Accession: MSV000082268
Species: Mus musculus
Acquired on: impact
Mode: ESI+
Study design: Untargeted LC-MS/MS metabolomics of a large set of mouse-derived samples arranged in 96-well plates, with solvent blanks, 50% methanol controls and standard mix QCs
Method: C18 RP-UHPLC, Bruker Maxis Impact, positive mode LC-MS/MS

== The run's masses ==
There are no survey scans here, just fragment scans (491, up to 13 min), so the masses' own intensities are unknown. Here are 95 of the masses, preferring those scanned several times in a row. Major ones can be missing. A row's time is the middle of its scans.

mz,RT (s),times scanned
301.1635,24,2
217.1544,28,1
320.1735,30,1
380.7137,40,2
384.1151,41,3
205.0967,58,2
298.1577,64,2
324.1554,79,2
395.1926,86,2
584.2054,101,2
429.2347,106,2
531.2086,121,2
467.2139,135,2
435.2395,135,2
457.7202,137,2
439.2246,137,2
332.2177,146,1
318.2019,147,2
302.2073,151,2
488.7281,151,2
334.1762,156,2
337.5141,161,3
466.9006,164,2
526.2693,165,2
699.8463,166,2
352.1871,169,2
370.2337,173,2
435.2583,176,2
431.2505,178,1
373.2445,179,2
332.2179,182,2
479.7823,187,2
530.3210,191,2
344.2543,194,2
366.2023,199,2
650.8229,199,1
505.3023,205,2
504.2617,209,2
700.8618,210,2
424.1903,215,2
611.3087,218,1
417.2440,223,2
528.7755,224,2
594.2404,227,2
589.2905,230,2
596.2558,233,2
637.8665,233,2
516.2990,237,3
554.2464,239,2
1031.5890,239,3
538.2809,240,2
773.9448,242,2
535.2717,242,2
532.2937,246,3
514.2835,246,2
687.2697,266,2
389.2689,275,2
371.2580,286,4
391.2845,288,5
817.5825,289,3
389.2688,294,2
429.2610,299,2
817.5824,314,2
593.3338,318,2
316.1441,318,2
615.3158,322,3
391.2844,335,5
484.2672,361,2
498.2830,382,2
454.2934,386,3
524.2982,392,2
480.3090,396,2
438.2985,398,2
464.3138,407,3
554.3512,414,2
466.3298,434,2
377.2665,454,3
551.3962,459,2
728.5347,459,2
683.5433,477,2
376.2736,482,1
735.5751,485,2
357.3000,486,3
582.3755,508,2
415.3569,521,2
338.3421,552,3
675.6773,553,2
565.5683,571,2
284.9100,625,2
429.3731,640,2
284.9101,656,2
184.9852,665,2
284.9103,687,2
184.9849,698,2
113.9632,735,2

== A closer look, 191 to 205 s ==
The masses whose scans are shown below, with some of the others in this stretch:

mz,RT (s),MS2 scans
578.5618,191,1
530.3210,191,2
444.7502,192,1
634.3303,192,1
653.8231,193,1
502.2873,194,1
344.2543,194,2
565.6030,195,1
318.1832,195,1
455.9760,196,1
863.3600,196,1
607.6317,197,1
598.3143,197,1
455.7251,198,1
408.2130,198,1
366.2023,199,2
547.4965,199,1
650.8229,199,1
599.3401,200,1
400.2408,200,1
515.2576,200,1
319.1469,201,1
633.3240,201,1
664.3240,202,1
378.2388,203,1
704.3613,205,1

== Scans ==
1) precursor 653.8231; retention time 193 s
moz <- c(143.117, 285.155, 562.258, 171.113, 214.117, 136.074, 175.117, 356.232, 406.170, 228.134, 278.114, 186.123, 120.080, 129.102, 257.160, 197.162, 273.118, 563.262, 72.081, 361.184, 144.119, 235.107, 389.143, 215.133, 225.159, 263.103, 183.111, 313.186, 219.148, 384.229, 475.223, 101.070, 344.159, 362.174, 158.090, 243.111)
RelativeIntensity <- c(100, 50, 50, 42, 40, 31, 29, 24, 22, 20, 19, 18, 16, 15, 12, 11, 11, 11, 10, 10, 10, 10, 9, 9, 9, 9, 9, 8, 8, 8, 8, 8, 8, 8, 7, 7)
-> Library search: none. No formula scored well. Small ions: 129.102 C6H13N2O+, 120.080 C8H10N+, 101.070 C4H9N2O+, 72.081 C4H10N+. Commonly read as 120.080 (phenylalanine immonium), though other structures fit.

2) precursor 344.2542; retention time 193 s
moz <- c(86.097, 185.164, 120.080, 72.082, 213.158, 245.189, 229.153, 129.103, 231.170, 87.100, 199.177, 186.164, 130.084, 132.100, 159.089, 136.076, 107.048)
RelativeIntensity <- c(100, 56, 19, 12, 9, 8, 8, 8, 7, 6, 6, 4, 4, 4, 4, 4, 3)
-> Tentatively Val-Leu-Ile, CCC(C)C(NC(=O)C(CC(C)C)NC(=O)C(N)C(C)C)C(=O)O or a related isomer (C17H33N3O4, [M+H]+). Class: Polypeptides.
Peaks: 231.170 C11H23N2O3+ (C6H11NO lost); 213.158 C11H21N2O2+ (C6H13NO2 lost); 185.164 C10H21N2O+ (C7H13NO3 lost); 120.080 C8H10N+; 86.097 C5H12N+

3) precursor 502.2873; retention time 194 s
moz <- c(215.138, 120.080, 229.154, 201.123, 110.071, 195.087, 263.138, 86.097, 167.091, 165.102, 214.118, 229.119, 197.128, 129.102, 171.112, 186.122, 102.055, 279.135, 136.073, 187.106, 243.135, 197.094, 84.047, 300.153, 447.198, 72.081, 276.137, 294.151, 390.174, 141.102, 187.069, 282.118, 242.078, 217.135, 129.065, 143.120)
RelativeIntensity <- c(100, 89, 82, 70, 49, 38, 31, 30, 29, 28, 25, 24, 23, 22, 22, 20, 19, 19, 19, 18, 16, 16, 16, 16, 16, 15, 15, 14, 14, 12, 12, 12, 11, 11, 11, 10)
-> Ion C22H40N5O8+, likely [M+H]+ of C22H39N5O8; structure open. A better scan would help confirm this.
Peaks: 390.174 C15H26N4O8+•; 300.153 C13H22N3O5+; 276.137 C19H18NO+; 263.138 C14H19N2O3+; 243.135 C14H17N3O+•; 229.154 C11H21N2O3+; 229.119 C13H15N3O+•; 215.138 C10H19N2O3+; 214.118 C9H16N3O3+; 201.123 C9H17N2O3+; 197.128 C10H17N2O2+; 197.094 C12H11N3+•; 187.069 C5H9N5O3+•; 186.122 C8H16N3O2+; 171.112 C8H15N2O2+; 167.091 C6H15O5+; 165.102 C9H13N2O+; 141.102 C7H13N2O+; 129.102 C6H13N2O+; 129.065 C5H9N2O2+; 120.080 C8H10N+; 110.071 C5H8N3+; 102.055 C4H8NO2+; 86.097 C5H12N+; 72.081 C4H10N+

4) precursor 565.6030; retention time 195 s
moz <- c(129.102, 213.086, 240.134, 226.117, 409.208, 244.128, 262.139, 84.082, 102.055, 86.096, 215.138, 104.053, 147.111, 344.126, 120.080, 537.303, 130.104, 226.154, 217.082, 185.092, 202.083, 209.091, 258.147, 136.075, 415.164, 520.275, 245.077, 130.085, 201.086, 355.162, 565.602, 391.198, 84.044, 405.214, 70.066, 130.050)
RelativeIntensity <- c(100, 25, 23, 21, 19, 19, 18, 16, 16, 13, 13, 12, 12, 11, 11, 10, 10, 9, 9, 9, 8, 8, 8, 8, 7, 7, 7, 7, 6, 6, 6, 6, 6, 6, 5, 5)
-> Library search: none. No formula scored well. Small ions: 130.050 C5H8NO3+, 129.102 C6H13N2O+, 120.080 C8H10N+, 102.055 C4H8NO2+, 86.096 C5H12N+, 84.044 C4H6NO+, 70.066 C4H8N+.

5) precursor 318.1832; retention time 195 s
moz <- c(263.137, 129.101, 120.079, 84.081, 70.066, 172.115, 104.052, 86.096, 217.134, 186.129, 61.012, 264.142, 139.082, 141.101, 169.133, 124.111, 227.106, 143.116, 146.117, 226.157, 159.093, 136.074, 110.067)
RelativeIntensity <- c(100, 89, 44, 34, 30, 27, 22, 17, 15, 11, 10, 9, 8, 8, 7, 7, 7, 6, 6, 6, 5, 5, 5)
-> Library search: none. No formula scored well. Small ions: 169.133 C9H17N2O+, 124.111 C8H14N+, 86.096 C5H12N+, 84.081 C5H10N+, 70.066 C4H8N+. Commonly read as 86.096 (leucine or isoleucine immonium), 84.081 (lysine or pipecolate immonium), 70.066 (proline immonium), though other structures fit.

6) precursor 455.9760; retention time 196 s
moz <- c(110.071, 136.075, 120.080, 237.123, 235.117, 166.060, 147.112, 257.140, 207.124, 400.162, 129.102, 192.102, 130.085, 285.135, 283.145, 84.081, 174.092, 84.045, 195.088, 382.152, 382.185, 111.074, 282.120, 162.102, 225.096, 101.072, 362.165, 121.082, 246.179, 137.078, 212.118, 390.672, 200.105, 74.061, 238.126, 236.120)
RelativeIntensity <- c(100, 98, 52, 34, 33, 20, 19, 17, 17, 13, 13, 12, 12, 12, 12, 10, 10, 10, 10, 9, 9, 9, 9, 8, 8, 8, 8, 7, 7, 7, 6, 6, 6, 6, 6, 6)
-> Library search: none. No formula scored well. Small ions: 162.102 C9H12N3+, 147.112 C6H15N2O2+, 120.080 C8H10N+, 84.081 C5H10N+, 84.045 C4H6NO+. Commonly read as 120.080 (phenylalanine immonium), though other structures fit.

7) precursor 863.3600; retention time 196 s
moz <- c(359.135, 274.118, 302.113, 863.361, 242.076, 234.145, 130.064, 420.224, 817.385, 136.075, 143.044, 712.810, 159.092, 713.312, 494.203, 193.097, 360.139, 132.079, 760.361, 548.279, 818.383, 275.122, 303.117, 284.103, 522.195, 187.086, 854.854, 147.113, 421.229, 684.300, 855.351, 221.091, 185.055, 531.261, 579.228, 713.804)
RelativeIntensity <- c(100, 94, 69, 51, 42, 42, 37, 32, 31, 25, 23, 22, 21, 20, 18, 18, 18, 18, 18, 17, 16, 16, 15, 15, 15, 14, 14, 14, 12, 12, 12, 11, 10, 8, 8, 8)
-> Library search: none. No formula scored well. Small ions: 136.075 C8H10NO+, 130.064 C9H8N+. Commonly read as 136.075 (tyrosine immonium), 130.064 (indole methylene), though other structures fit.

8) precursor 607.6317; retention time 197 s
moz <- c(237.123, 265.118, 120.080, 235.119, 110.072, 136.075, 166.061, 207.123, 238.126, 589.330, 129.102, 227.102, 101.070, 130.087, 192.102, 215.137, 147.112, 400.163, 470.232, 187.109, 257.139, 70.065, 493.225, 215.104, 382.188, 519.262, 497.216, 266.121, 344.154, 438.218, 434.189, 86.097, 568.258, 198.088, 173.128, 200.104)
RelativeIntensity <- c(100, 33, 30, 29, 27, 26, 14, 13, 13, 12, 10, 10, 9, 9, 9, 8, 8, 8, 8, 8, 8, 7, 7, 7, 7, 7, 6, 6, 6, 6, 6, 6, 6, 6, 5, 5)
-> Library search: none. No formula scored well. Small ions: 147.112 C6H15N2O2+, 129.102 C6H13N2O+, 120.080 C8H10N+, 101.070 C4H9N2O+, 86.097 C5H12N+, 70.065 C4H8N+. Commonly read as 120.080 (phenylalanine immonium), though other structures fit.

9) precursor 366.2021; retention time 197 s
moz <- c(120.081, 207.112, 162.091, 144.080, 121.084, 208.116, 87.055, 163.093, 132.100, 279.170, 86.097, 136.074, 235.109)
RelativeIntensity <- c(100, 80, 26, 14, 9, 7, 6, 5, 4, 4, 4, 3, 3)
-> Ion C18H28N3O5+, likely [M+H]+ of C18H27N3O5; structure open.
Candidates for C18H27N3O5 [M+H]+, with the chance of each: 23% Ser-Phe-Leu, CC(C)CC(NC(=O)C(Cc1ccccc1)NC(=O)C(N)CO)C(=O)O; 15% Ser-Phe-Ile, CCC(C)C(NC(=O)C(Cc1ccccc1)NC(=O)C(N)CO)C(=O)O; 62% something else
Peaks: 279.170 C15H23N2O3+ (C3H5NO2 lost); 207.112 C11H15N2O2+ (C7H13NO3 lost); 162.091 C10H12NO+; 144.080 C10H10N+; 120.081 C8H10N+; 87.055 C3H7N2O+

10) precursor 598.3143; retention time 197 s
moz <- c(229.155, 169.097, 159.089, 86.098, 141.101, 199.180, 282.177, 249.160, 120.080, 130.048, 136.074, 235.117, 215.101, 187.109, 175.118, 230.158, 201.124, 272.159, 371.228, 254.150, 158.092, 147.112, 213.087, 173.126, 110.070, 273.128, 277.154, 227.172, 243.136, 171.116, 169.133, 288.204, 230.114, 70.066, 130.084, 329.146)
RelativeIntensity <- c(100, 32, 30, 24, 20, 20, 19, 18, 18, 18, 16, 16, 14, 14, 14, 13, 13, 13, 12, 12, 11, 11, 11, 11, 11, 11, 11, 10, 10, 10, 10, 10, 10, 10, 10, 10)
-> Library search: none. No formula scored well. Small ions: 171.116 C13H15+, 169.133 C9H17N2O+, 169.097 C8H13N2O2+, 147.112 C6H15N2O2+, 120.080 C8H10N+. Commonly read as 120.080 (phenylalanine immonium), though other structures fit.

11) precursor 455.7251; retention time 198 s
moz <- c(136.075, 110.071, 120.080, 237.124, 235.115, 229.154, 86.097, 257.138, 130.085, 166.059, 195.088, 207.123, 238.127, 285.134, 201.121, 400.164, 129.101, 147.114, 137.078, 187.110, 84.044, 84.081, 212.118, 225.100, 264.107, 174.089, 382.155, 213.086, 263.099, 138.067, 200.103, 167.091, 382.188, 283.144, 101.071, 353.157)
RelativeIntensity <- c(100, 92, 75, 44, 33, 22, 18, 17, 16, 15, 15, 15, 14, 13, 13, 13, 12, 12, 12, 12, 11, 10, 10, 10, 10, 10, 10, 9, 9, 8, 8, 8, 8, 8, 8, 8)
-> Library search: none. No formula scored well. Small ions: 120.080 C8H10N+, 110.071 C5H8N3+, 101.071 C4H9N2O+, 86.097 C5H12N+, 84.044 C4H6NO+. Commonly read as 120.080 (phenylalanine immonium), 110.071 (histidine immonium), 86.097 (leucine or isoleucine immonium), though other structures fit.

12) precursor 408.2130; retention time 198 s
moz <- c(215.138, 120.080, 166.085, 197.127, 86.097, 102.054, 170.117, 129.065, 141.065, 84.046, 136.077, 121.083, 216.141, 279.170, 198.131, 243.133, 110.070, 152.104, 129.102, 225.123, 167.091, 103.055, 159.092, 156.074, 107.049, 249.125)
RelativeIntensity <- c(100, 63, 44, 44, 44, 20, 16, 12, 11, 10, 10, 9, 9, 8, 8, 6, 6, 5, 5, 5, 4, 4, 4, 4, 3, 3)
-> Tentatively Glu-Ile-Phe, CCC(C)C(NC(=O)C(N)CCC(=O)O)C(=O)NC(Cc1ccccc1)C(=O)O or a related isomer (C20H29N3O6, [M+H]+). Class: Polypeptides.
Peaks: 279.170 C15H23N2O3+ (C5H7NO3 lost); 243.133 C11H19N2O4+ (C9H11NO2 lost); 225.123 C11H17N2O3+ (C9H13NO3 lost); 215.138 C10H19N2O3+ (C10H11NO3 lost); 197.127 C10H17N2O2+; 170.117 C9H16NO2+; 166.085 C9H12NO2+; 141.065 C6H9N2O2+; 129.102 C6H13N2O+; 129.065 C5H9N2O2+; 120.080 C8H10N+; 102.054 C4H8NO2+; 86.097 C5H12N+

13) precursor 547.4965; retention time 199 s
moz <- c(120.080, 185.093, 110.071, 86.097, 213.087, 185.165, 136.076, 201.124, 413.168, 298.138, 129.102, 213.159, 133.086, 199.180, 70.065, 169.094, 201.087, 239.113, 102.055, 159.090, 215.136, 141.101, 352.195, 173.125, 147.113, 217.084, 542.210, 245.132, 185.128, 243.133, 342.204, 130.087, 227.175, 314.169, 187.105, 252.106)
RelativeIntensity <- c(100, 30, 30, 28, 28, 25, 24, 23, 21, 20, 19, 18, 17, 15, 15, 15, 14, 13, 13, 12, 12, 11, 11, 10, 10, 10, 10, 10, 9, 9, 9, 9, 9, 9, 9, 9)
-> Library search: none. No formula scored well. Small ions: 136.076 C8H10NO+, 133.086 C6H13O3+, 120.080 C8H10N+, 102.055 C4H8NO2+, 86.097 C5H12N+, 70.065 C4H8N+. Commonly read as 136.076 (tyrosine immonium), 133.086 (polyethylene glycol unit), 120.080 (phenylalanine immonium), though other structures fit.

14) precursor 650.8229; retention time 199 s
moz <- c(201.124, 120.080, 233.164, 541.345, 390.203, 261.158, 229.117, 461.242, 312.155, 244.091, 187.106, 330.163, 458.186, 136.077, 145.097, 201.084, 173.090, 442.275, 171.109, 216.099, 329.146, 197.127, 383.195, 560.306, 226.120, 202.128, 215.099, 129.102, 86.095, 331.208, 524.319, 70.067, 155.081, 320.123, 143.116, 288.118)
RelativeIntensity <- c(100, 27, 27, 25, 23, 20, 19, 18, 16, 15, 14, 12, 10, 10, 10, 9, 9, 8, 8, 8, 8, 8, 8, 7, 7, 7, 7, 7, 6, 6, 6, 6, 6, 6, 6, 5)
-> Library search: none. No formula scored well. Small ions: 145.097 C6H13N2O2+, 129.102 C6H13N2O+, 120.080 C8H10N+, 86.095 C5H12N+. Commonly read as 120.080 (phenylalanine immonium), though other structures fit.

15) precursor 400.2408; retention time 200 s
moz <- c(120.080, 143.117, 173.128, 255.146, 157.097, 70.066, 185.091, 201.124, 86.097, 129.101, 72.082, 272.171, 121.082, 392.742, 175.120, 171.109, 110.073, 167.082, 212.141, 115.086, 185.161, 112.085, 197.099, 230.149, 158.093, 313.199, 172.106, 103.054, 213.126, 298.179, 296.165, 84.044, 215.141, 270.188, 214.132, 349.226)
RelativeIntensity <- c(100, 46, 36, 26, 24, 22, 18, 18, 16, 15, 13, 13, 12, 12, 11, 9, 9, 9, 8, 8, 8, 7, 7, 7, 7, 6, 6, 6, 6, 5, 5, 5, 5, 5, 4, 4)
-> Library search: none. No formula scored well. Small ions: 157.097 C7H13N2O2+, 120.080 C8H10N+, 115.086 C5H11N2O+, 103.054 C8H7+, 86.097 C5H12N+. Commonly read as 120.080 (phenylalanine immonium), 86.097 (leucine or isoleucine immonium), though other structures fit.

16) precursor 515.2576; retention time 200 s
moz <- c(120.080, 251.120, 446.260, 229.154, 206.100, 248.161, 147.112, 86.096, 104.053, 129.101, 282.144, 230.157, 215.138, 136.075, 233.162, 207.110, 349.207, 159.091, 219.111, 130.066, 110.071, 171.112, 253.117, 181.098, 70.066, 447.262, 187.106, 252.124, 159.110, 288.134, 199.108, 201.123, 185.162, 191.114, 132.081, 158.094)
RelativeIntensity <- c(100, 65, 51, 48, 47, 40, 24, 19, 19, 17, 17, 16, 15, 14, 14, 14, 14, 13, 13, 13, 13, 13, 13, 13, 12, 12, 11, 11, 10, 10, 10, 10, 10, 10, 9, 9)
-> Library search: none. Formula candidates: C28H39N2O5S+, score 0.23. Small ions: 159.091 C10H11N2+, 147.112 C6H15N2O2+, 136.075 C8H10NO+, 132.081 C9H10N+, 120.080 C8H10N+, 110.071 C5H8N3+, 86.096 C5H12N+. Commonly read as 120.080 (phenylalanine immonium), 86.096 (leucine or isoleucine immonium), though other structures fit.

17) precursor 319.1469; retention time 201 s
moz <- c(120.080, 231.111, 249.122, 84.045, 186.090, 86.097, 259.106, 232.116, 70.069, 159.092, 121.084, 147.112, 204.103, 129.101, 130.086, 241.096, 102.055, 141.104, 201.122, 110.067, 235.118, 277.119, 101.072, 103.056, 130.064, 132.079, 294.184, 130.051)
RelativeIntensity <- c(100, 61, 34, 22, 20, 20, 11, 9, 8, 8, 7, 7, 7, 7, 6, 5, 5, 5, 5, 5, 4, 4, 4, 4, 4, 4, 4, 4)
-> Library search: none. No formula scored well. Small ions: 147.112 C6H15N2O2+, 130.086 C6H12NO2+, 120.080 C8H10N+, 102.055 C4H8NO2+, 86.097 C5H12N+. Commonly read as 120.080 (phenylalanine immonium), 86.097 (leucine or isoleucine immonium), though other structures fit.

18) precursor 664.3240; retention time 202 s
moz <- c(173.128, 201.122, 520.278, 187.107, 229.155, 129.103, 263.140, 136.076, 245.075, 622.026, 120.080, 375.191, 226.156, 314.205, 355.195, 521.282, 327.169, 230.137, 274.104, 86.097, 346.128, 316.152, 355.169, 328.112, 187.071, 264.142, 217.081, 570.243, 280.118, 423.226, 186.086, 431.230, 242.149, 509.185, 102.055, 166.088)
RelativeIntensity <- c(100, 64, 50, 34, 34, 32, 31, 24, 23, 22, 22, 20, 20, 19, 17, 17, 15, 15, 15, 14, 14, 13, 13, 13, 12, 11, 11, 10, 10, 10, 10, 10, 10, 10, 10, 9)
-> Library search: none. No formula scored well. Small ions: 136.076 C8H10NO+, 120.080 C8H10N+, 102.055 C4H8NO2+, 86.097 C5H12N+. Commonly read as 136.076 (tyrosine immonium), 120.080 (phenylalanine immonium), though other structures fit.

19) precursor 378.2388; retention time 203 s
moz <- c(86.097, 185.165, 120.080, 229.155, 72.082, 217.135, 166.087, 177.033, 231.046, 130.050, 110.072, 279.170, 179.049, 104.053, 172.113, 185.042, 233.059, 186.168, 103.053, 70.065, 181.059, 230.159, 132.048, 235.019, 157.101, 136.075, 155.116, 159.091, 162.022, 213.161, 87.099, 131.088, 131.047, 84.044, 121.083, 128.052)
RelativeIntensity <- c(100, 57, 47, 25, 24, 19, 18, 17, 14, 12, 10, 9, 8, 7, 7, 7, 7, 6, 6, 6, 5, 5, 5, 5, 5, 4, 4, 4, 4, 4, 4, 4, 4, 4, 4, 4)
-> Ion C20H32N3O4+, likely [M+H]+ of C20H31N3O4; structure open.
Candidates for C20H31N3O4 [M+H]+, with the chance of each: 19% Val-Leu-Phe, CC(C)CC(NC(=O)C(N)C(C)C)C(=O)NC(Cc1ccccc1)C(=O)O; 8% Val-Ile-Phe, CCC(C)C(NC(=O)C(N)C(C)C)C(=O)NC(Cc1ccccc1)C(=O)O; 73% something else
Peaks: 279.170 C15H23N2O3+ (C5H9NO lost); 229.155 C11H21N2O3+ (C9H11NO lost); 185.165 C10H21N2O+ (C10H11NO3 lost); 181.059 C8H9N2O3+ (C12H23NO lost); 179.049 C13H7O+; 159.091 C10H11N2+; 157.101 C12H13+; 136.075 C8H10NO+; 130.050 C5H8NO3+; 120.080 C8H10N+; 103.053 C8H7+; 86.097 C5H12N+; 70.065 C4H8N+

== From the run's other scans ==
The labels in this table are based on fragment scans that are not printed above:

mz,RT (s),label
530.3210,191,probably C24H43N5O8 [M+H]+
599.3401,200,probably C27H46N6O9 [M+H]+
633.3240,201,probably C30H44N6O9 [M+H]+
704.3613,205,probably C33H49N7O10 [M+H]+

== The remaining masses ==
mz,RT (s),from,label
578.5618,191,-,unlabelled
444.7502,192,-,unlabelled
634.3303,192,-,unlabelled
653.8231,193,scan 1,unlabelled
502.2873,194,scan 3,probably C22H39N5O8 [M+H]+
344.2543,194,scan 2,"tentatively Val-Leu-Ile or an isomer, C17H33N3O4 [M+H]+"
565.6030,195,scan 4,unlabelled
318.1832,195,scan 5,unlabelled
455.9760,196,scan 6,unlabelled
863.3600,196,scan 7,unlabelled
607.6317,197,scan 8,unlabelled
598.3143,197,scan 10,unlabelled
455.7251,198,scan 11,unlabelled
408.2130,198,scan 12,"tentatively Glu-Ile-Phe or an isomer, C20H29N3O6 [M+H]+"
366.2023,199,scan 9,probably C18H27N3O5 [M+H]+
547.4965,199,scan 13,unlabelled
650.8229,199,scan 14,unlabelled
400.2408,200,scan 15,unlabelled
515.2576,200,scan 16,unlabelled
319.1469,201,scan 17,unlabelled
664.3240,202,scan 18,unlabelled
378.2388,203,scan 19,probably C20H31N3O4 [M+H]+